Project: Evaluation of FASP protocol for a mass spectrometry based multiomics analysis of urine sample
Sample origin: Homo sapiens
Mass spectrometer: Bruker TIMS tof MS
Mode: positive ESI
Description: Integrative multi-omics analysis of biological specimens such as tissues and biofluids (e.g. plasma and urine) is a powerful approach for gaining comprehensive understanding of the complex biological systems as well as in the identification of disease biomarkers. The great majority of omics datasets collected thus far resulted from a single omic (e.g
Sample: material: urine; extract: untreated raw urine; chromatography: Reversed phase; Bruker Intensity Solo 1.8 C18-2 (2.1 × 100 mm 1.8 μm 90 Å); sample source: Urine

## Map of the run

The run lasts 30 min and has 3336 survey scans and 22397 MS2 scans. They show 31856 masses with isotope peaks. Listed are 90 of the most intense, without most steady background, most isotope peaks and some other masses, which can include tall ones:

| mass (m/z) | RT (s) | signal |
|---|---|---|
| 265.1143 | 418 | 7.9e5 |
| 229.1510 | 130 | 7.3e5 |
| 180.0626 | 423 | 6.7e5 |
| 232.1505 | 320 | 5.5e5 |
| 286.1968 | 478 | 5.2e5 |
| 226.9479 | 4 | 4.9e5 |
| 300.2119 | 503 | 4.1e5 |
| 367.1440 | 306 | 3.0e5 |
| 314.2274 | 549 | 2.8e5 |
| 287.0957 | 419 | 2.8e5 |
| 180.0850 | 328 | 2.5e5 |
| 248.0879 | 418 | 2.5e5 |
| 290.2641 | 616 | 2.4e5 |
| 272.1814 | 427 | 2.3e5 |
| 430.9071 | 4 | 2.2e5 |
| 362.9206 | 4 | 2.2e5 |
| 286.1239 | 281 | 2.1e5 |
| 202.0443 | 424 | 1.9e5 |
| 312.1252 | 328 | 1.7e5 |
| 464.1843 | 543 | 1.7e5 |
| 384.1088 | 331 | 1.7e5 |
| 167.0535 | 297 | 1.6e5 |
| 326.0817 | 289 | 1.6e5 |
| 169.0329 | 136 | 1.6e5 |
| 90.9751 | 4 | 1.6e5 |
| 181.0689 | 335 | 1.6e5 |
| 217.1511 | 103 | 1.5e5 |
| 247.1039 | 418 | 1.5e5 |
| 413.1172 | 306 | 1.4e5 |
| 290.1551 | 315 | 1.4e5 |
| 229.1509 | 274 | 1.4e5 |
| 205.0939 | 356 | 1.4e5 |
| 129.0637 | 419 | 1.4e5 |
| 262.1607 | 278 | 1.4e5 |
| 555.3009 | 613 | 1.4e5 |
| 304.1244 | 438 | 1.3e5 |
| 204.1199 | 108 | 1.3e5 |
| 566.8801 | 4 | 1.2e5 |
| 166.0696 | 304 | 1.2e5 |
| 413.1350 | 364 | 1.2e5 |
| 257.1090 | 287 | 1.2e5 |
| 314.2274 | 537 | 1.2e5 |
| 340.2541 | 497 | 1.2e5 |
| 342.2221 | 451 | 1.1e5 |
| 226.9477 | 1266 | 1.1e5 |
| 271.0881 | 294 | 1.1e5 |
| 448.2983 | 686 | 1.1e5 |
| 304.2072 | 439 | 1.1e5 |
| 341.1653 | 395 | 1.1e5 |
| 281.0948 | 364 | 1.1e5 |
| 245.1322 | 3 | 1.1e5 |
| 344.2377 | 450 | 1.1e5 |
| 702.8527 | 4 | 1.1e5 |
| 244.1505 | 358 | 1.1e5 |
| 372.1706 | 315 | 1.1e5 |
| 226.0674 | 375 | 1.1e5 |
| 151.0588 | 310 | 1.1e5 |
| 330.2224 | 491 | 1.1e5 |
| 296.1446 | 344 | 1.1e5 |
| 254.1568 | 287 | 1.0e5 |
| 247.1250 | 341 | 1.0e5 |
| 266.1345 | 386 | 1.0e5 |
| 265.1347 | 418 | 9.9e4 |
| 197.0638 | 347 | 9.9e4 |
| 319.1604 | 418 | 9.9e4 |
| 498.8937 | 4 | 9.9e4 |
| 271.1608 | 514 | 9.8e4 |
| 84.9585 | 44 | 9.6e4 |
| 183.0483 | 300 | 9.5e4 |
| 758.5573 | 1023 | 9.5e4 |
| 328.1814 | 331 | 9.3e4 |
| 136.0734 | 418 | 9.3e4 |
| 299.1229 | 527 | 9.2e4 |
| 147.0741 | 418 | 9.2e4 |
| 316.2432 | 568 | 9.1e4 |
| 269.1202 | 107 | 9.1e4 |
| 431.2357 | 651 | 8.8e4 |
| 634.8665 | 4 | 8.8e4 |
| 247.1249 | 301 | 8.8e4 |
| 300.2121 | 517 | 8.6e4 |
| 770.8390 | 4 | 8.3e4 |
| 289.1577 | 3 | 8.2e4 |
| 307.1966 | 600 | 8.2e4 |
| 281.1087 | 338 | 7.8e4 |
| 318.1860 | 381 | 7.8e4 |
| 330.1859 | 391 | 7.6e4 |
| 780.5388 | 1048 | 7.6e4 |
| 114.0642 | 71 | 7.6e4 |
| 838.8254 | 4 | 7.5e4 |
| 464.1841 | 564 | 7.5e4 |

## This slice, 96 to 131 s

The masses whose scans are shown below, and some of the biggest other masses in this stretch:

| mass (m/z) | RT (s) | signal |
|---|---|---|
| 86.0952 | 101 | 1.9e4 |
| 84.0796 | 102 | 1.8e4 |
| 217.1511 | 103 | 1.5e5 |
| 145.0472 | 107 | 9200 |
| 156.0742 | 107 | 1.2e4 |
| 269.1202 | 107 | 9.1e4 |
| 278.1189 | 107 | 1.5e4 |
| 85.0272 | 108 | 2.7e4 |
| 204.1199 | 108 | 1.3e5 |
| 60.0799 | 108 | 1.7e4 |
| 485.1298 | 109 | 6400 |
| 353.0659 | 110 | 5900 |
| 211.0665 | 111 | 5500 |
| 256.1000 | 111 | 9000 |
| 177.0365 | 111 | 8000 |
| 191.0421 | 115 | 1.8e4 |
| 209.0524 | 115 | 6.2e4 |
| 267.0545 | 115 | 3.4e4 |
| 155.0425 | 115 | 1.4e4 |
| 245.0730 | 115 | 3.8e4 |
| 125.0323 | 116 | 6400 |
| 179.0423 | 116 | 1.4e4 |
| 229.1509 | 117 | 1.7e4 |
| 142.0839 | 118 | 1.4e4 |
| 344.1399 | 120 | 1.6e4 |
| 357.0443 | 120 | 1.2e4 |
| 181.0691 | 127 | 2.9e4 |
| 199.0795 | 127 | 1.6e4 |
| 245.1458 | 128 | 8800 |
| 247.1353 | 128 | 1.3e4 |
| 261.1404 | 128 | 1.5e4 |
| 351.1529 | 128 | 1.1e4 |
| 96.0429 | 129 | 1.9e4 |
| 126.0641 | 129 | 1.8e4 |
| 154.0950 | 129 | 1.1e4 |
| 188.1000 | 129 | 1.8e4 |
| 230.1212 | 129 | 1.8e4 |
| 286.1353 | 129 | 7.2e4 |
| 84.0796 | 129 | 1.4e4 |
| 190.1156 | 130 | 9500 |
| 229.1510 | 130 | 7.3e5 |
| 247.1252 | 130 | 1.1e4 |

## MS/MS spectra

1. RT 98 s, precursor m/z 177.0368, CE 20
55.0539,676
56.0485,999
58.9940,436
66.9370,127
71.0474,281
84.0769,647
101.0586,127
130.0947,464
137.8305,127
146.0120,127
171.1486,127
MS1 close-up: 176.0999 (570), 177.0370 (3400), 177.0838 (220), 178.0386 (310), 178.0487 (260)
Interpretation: The ion is C6H9O6+. This scan alone may not settle the call. Much of the strong signal is not assigned to this ion.

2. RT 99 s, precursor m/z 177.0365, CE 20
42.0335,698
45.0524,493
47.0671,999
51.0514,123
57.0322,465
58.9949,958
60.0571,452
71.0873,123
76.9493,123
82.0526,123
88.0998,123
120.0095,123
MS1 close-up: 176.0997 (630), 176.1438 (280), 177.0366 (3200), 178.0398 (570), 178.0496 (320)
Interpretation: The ion is C6H9O6+. This scan alone may not settle the call. Much of the strong signal is not assigned to this ion.

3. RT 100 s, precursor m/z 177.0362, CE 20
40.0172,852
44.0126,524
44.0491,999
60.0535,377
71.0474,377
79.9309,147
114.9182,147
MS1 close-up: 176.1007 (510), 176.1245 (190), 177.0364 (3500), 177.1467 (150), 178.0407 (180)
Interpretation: The ion is C6H9O6+. This scan alone may not settle the call. Much of the strong signal is not assigned to this ion.

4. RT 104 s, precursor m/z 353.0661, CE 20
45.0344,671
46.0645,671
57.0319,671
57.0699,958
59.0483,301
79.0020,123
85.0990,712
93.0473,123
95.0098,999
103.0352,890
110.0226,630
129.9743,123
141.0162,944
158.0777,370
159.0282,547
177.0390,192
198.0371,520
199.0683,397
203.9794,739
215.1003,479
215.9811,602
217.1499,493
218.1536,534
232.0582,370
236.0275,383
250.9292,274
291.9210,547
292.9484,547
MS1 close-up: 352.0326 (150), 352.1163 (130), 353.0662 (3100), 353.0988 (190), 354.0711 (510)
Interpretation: Fragments with one fitting formula: 85.0990 C6H13+, 59.0483 C3H7O+, 57.0699 C4H9+, 57.0319 C3H5O+, 46.0645 C2H8N+, 45.0344 C2H5O+.

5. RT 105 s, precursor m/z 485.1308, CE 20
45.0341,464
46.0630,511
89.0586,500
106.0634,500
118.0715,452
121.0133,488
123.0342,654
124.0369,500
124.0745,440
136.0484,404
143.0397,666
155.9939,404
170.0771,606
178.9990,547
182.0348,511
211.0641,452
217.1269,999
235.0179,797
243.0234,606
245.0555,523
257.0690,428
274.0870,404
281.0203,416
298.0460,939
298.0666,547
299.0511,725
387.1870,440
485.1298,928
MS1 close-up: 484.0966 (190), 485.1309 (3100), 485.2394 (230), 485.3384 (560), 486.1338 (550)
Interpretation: Fragments with one fitting formula: 89.0586 C4H9O2+, 46.0630 C2H8N+, 45.0341 C2H5O+. Often a marker: 89.0586 (polyethylene glycol unit); isomers are possible.

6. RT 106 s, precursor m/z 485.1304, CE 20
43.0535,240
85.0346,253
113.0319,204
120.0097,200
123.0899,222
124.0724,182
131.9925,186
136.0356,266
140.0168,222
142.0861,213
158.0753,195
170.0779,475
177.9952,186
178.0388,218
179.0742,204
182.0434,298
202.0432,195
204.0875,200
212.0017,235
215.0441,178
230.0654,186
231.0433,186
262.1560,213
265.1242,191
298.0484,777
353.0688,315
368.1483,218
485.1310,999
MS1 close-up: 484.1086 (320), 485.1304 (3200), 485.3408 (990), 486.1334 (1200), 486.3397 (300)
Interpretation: Fragments with one fitting formula: 43.0535 C3H7+.

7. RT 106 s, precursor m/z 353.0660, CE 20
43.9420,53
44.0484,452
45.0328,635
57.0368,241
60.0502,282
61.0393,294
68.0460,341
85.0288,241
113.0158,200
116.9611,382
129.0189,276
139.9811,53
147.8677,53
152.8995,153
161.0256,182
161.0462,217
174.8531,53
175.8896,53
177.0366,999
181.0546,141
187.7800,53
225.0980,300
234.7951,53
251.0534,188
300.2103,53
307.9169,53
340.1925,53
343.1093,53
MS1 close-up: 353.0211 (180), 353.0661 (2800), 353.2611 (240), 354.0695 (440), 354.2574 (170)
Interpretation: The ion at 177.0366 would be the monomer if this is a proton-bound dimer. Losses from the precursor: C6H8O6 to 177.0366. Fragments with one fitting formula: 85.0288 C4H5O2+, 45.0328 C2H5O+, 44.0484 C2H6N+.

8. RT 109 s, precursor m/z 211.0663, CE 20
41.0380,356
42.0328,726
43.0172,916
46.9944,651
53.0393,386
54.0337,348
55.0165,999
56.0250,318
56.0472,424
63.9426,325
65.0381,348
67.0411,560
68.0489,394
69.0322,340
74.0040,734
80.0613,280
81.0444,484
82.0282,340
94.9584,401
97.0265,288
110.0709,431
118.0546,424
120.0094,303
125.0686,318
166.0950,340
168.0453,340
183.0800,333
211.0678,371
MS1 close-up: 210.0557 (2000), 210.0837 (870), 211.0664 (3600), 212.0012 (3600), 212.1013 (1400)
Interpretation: Fragments with one fitting formula: 55.0165 C3H3O+, 54.0337 C3H4N+, 53.0393 C4H5+, 43.0172 C2H3O+, 42.0328 C2H4N+, 41.0380 C3H5+.

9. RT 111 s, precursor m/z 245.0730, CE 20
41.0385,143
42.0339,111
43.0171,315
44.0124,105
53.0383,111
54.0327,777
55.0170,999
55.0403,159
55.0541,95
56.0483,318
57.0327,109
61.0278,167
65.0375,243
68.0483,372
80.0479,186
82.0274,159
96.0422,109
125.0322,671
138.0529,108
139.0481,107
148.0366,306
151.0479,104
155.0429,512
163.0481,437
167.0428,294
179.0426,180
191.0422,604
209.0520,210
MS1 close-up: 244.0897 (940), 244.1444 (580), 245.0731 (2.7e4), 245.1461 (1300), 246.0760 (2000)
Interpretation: Ion C9H13N2O6+, likely [M+H]+ of C9H12N2O6; structure open. (p = 0.99).
Fragment ions: 179.0426 C8H7N2O3+; 167.0428 C7H7N2O3+; 163.0481 C8H7N2O2+; 155.0429 C6H7N2O3+; 151.0479 C7H7N2O2+; 139.0481 C6H7N2O2+; 138.0529 C7H8NO2+; 125.0322 C5H5N2O2+; 96.0422 C5H6NO+; 82.0274 C4H4NO+; 80.0479 C5H6N+; 68.0483 C4H6N+; 65.0375 C5H5+; 61.0278 C2H5O2+; 57.0327 C3H5O+; 56.0483 C3H6N+; 55.0541 C4H7+; 55.0170 C3H3O+; 54.0327 C3H4N+; 53.0383 C4H5+; 44.0124 CH2NO+; 43.0171 C2H3O+; 42.0339 C2H4N+; 41.0385 C3H5+
Structure candidates for C9H12N2O6 [M+H]+, most likely first: Pseudouridine, O=c1[nH]cc(C2OC(CO)C(O)C2O)c(=O)[nH]1 (0.35); 5-(3,4,5-trihydroxyoxan-2-yl)-1H-pyrimidine-2,4-dione, O=c1[nH]cc(C2OCC(O)C(O)C2O)c(=O)[nH]1 (0.07); O=C1C=NC(C2OC(CO)C(O)C2O)C(=O)N1 (0.05); O=C1N=NC=C1C1OC(CO)C(O)C(O)C1O (0.04); O=c1cc(C2OC(CO)C(O)C2O)[nH]c(=O)[nH]1 (0.03); none of these (0.46)

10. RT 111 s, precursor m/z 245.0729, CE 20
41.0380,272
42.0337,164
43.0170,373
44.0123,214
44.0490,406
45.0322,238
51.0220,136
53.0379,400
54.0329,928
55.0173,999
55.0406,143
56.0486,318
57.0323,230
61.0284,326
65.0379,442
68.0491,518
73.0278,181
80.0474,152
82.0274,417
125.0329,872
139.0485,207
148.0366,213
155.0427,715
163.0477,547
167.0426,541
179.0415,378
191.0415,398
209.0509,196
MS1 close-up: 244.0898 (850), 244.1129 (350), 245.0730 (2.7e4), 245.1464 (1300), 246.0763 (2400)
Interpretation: Ion C9H13N2O6+, likely [M+H]+ of C9H12N2O6; structure open. (p = 0.99).
Fragment ions: 167.0426 C7H7N2O3+; 163.0477 C8H7N2O2+; 155.0427 C6H7N2O3+; 139.0485 C6H7N2O2+; 125.0329 C5H5N2O2+; 82.0274 C4H4NO+; 80.0474 C5H6N+; 73.0278 C3H5O2+; 68.0491 C4H6N+; 65.0379 C5H5+; 61.0284 C2H5O2+; 57.0323 C3H5O+; 56.0486 C3H6N+; 55.0173 C3H3O+; 54.0329 C3H4N+; 53.0379 C4H5+; 51.0220 C4H3+; 45.0322 C2H5O+; 44.0490 C2H6N+; 44.0123 CH2NO+; 43.0170 C2H3O+; 42.0337 C2H4N+; 41.0380 C3H5+
Structure candidates for C9H12N2O6 [M+H]+, most likely first: Pseudouridine, O=c1[nH]cc(C2OC(CO)C(O)C2O)c(=O)[nH]1 (0.34); 5-(3,4,5-trihydroxyoxan-2-yl)-1H-pyrimidine-2,4-dione, O=c1[nH]cc(C2OCC(O)C(O)C2O)c(=O)[nH]1 (0.07); O=C1C=NC(C2OC(CO)C(O)C2O)C(=O)N1 (0.05); O=C1N=NC=C1C1OC(CO)C(O)C(O)C1O (0.04); O=c1cc(C2OC(CO)C(O)C2O)[nH]c(=O)[nH]1 (0.03); none of these (0.47)

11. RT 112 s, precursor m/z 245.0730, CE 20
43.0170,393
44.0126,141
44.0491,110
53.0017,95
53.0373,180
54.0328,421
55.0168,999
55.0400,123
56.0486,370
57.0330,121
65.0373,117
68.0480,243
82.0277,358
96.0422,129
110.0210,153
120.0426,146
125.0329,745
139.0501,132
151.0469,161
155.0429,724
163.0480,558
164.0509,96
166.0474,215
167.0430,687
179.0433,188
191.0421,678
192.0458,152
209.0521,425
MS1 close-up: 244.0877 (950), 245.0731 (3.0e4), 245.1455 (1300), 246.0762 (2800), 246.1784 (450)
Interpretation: Ion C9H13N2O6+, likely [M+H]+ of C9H12N2O6; structure open. (p = 0.98).
Fragment ions: 179.0433 C8H7N2O3+; 167.0430 C7H7N2O3+; 166.0474 C8H8NO3+; 163.0480 C8H7N2O2+; 155.0429 C6H7N2O3+; 139.0501 C6H7N2O2+; 125.0329 C5H5N2O2+; 120.0426 C7H6NO+; 96.0422 C5H6NO+; 82.0277 C4H4NO+; 68.0480 C4H6N+; 65.0373 C5H5+; 57.0330 C3H5O+; 56.0486 C3H6N+; 55.0168 C3H3O+; 54.0328 C3H4N+; 53.0373 C4H5+; 53.0017 C3HO+; 44.0491 C2H6N+; 44.0126 CH2NO+; 43.0170 C2H3O+
Structure candidates for C9H12N2O6 [M+H]+, most likely first: Pseudouridine, O=c1[nH]cc(C2OC(CO)C(O)C2O)c(=O)[nH]1 (0.34); 5-(3,4,5-trihydroxyoxan-2-yl)-1H-pyrimidine-2,4-dione, O=c1[nH]cc(C2OCC(O)C(O)C2O)c(=O)[nH]1 (0.07); O=C1C=NC(C2OC(CO)C(O)C2O)C(=O)N1 (0.05); O=C1N=NC=C1C1OC(CO)C(O)C(O)C1O (0.04); O=c1cc(C2OC(CO)C(O)C2O)[nH]c(=O)[nH]1 (0.03); none of these (0.47)

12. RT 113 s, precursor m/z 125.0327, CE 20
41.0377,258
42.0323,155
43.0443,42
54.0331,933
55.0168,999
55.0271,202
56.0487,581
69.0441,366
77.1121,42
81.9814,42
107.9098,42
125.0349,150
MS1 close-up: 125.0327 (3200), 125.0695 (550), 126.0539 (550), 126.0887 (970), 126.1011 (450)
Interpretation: Comes out with scan 9, whose fragments include this mass, so it may be a piece formed before the scan. From this scan alone: The ion is C5H5N2O2+. (p = 0.99).
Fragment ions: 125.0349 C5H5N2O2+ (precursor); 69.0441 C3H5N2+; 55.0271 C2H3N2+; 55.0168 C3H3O+; 54.0331 C3H4N+; 42.0323 C2H4N+; 41.0377 C3H5+

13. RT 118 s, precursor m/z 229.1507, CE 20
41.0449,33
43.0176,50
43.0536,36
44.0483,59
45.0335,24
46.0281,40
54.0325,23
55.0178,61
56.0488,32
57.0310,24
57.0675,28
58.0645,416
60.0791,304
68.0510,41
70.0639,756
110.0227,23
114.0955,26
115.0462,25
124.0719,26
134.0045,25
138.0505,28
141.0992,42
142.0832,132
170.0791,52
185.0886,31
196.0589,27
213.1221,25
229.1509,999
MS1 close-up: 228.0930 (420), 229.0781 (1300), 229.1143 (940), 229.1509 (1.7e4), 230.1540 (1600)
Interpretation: The ion is C11H21N2O3+. (p = 0.98). Likely class: Carboxylic acids and derivatives.
Fragment ions: 229.1509 C11H21N2O3+ (precursor); 170.0791 C8H12NO3+; 70.0639 C4H8N+; 60.0791 C3H10N+; 58.0645 C3H8N+; 56.0488 C3H6N+; 55.0178 C3H3O+; 46.0281 CH4NO+; 44.0483 C2H6N+; 43.0536 C3H7+; 43.0176 C2H3O+
Structure candidates for C11H20N2O3 [M]+, most likely first: Tmap, CC(C(=O)N1CCCC1C(=O)[O-])[N+](C)(C)C (0.10); none of these (0.90)

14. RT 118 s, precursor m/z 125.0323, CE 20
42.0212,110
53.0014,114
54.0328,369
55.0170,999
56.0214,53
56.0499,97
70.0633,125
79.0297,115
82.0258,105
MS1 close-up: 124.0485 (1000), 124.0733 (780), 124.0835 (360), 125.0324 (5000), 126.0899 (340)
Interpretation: Appears at about the same time as scan 9, which has this ion among its fragments, so it may be a piece broken off in the ion source. Going by this scan only: The ion is C5H5N2O2+. (p = 0.99).
Fragment ions: 79.0297 C4H3N2+; 55.0170 C3H3O+; 54.0328 C3H4N+; 53.0014 C3HO+

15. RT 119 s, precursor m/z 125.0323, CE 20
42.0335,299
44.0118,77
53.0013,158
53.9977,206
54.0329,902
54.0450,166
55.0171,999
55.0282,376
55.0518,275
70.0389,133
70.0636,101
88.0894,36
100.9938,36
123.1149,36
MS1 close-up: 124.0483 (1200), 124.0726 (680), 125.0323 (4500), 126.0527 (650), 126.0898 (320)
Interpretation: Elutes with scan 9, which has this ion among its fragments, so it may be a piece broken off in the ion source. Without that clue: The ion is C5H5N2O2+. (p = 0.99).
Fragment ions: 55.0282 C2H3N2+; 55.0171 C3H3O+; 54.0329 C3H4N+; 53.9977 C2NO+; 53.0013 C3HO+; 44.0118 CH2NO+; 42.0335 C2H4N+

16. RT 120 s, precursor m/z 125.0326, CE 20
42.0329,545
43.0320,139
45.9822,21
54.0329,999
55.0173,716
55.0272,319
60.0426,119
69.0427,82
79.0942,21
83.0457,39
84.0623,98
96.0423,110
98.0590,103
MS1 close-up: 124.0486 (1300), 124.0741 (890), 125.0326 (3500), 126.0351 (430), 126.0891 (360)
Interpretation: Elutes with scan 9, whose fragments include this mass, so it may be a piece broken off in the ion source. Without that clue: The ion is C5H5N2O2+. (p = 0.99).
Fragment ions: 69.0427 C3H5N2+; 55.0272 C2H3N2+; 55.0173 C3H3O+; 54.0329 C3H4N+; 42.0329 C2H4N+

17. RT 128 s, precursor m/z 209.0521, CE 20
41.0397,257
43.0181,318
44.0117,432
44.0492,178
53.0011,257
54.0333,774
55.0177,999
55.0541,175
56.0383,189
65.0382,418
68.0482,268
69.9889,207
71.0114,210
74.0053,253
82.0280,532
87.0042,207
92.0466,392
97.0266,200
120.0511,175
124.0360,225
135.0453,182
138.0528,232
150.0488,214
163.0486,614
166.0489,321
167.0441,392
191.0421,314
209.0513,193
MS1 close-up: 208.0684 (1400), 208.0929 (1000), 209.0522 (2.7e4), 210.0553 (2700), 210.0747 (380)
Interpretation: This mass peaks at the same time as that of scan 9, and the two masses fit one molecule, C9H12N2O6, as [M+H]+ there and [M+H-2H2O]+ here. The ion is then C9H9N2O4+.
Fragment ions: 191.0421 C9H7N2O3+; 167.0441 C7H7N2O3+; 166.0489 C8H8NO3+; 163.0486 C8H7N2O2+; 138.0528 C7H8NO2+; 135.0453 C8H7O2+; 97.0266 C5H5O2+; 82.0280 C4H4NO+; 71.0114 C3H3O2+; 68.0482 C4H6N+; 65.0382 C5H5+; 55.0177 C3H3O+; 54.0333 C3H4N+; 53.0011 C3HO+; 44.0117 CH2NO+; 43.0181 C2H3O+; 41.0397 C3H5+

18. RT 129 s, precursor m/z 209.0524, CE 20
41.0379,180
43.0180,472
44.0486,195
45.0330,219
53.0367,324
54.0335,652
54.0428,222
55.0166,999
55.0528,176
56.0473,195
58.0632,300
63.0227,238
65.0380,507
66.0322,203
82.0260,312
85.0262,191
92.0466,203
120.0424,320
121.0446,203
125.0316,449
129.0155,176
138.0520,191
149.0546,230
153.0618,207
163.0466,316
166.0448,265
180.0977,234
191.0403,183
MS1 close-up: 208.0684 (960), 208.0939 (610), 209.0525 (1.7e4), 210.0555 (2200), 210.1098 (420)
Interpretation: This mass peaks at the same time as that of scan 9, and the two masses fit one molecule, C9H12N2O6, as [M+H]+ there and [M+H-2H2O]+ here. So this ion is probably C9H9N2O4+.
Fragment ions: 120.0424 C7H6NO+; 85.0262 C4H5O2+; 66.0322 C4H4N+; 65.0380 C5H5+; 63.0227 C5H3+; 56.0473 C3H6N+; 55.0166 C3H3O+; 54.0335 C3H4N+; 53.0367 C4H5+; 45.0330 C2H5O+; 43.0180 C2H3O+; 41.0379 C3H5+

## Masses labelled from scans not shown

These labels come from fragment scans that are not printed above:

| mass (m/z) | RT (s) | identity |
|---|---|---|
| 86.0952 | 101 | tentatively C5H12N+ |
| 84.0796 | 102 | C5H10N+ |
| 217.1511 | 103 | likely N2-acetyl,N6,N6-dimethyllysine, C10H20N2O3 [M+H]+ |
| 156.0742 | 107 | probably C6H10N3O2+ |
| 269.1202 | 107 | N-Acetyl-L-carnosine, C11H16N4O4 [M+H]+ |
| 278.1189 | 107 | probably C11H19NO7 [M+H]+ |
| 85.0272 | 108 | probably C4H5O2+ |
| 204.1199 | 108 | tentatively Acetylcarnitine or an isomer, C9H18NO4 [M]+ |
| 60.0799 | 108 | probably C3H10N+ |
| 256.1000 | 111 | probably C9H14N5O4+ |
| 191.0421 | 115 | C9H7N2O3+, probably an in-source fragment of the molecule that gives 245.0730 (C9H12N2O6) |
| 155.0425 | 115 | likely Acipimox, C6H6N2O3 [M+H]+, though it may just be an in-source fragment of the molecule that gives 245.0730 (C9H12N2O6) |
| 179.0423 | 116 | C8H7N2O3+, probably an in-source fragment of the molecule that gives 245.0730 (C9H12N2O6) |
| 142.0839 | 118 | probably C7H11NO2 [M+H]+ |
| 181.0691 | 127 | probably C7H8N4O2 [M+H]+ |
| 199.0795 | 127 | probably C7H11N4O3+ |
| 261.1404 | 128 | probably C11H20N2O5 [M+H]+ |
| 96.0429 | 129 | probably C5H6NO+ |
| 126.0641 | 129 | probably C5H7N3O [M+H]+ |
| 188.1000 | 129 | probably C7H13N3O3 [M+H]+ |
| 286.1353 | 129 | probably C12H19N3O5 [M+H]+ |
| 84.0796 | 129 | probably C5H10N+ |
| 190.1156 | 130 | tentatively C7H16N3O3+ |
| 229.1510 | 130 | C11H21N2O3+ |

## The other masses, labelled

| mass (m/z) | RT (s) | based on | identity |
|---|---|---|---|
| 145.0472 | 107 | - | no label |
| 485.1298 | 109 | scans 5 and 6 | no label |
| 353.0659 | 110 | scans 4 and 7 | no label |
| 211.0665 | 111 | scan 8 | no label |
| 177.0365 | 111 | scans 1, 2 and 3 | probably C6H9O6+ (the spectrum may be mixed) |
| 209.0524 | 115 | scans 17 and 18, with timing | probably [M+H-2H2O]+ of the molecule that gives 245.0730 (C9H12N2O6) |
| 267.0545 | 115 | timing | probably [M+Na]+ of the molecule that gives 245.0730 (C9H12N2O6) |
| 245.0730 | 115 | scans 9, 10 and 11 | probably C9H12N2O6 [M+H]+ |
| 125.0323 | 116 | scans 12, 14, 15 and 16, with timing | C5H5N2O2+, probably an in-source fragment of the molecule that gives 245.0730 (C9H12N2O6) |
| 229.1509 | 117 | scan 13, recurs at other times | C11H21N2O3+ (perhaps background, or a peak's tail) |
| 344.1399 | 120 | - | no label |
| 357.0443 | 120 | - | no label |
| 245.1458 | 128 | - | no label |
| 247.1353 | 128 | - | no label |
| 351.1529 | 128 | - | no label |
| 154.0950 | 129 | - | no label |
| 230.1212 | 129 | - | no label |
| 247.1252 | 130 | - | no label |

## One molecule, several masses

- At 115 s, 6 masses probably come from one molecule, C9H12N2O6: 245.0730 [M+H]+, 267.0545 [M+Na]+, 209.0524 [M+H-2H2O]+, 125.0323 fragment, 179.0423 fragment and 191.0421 fragment.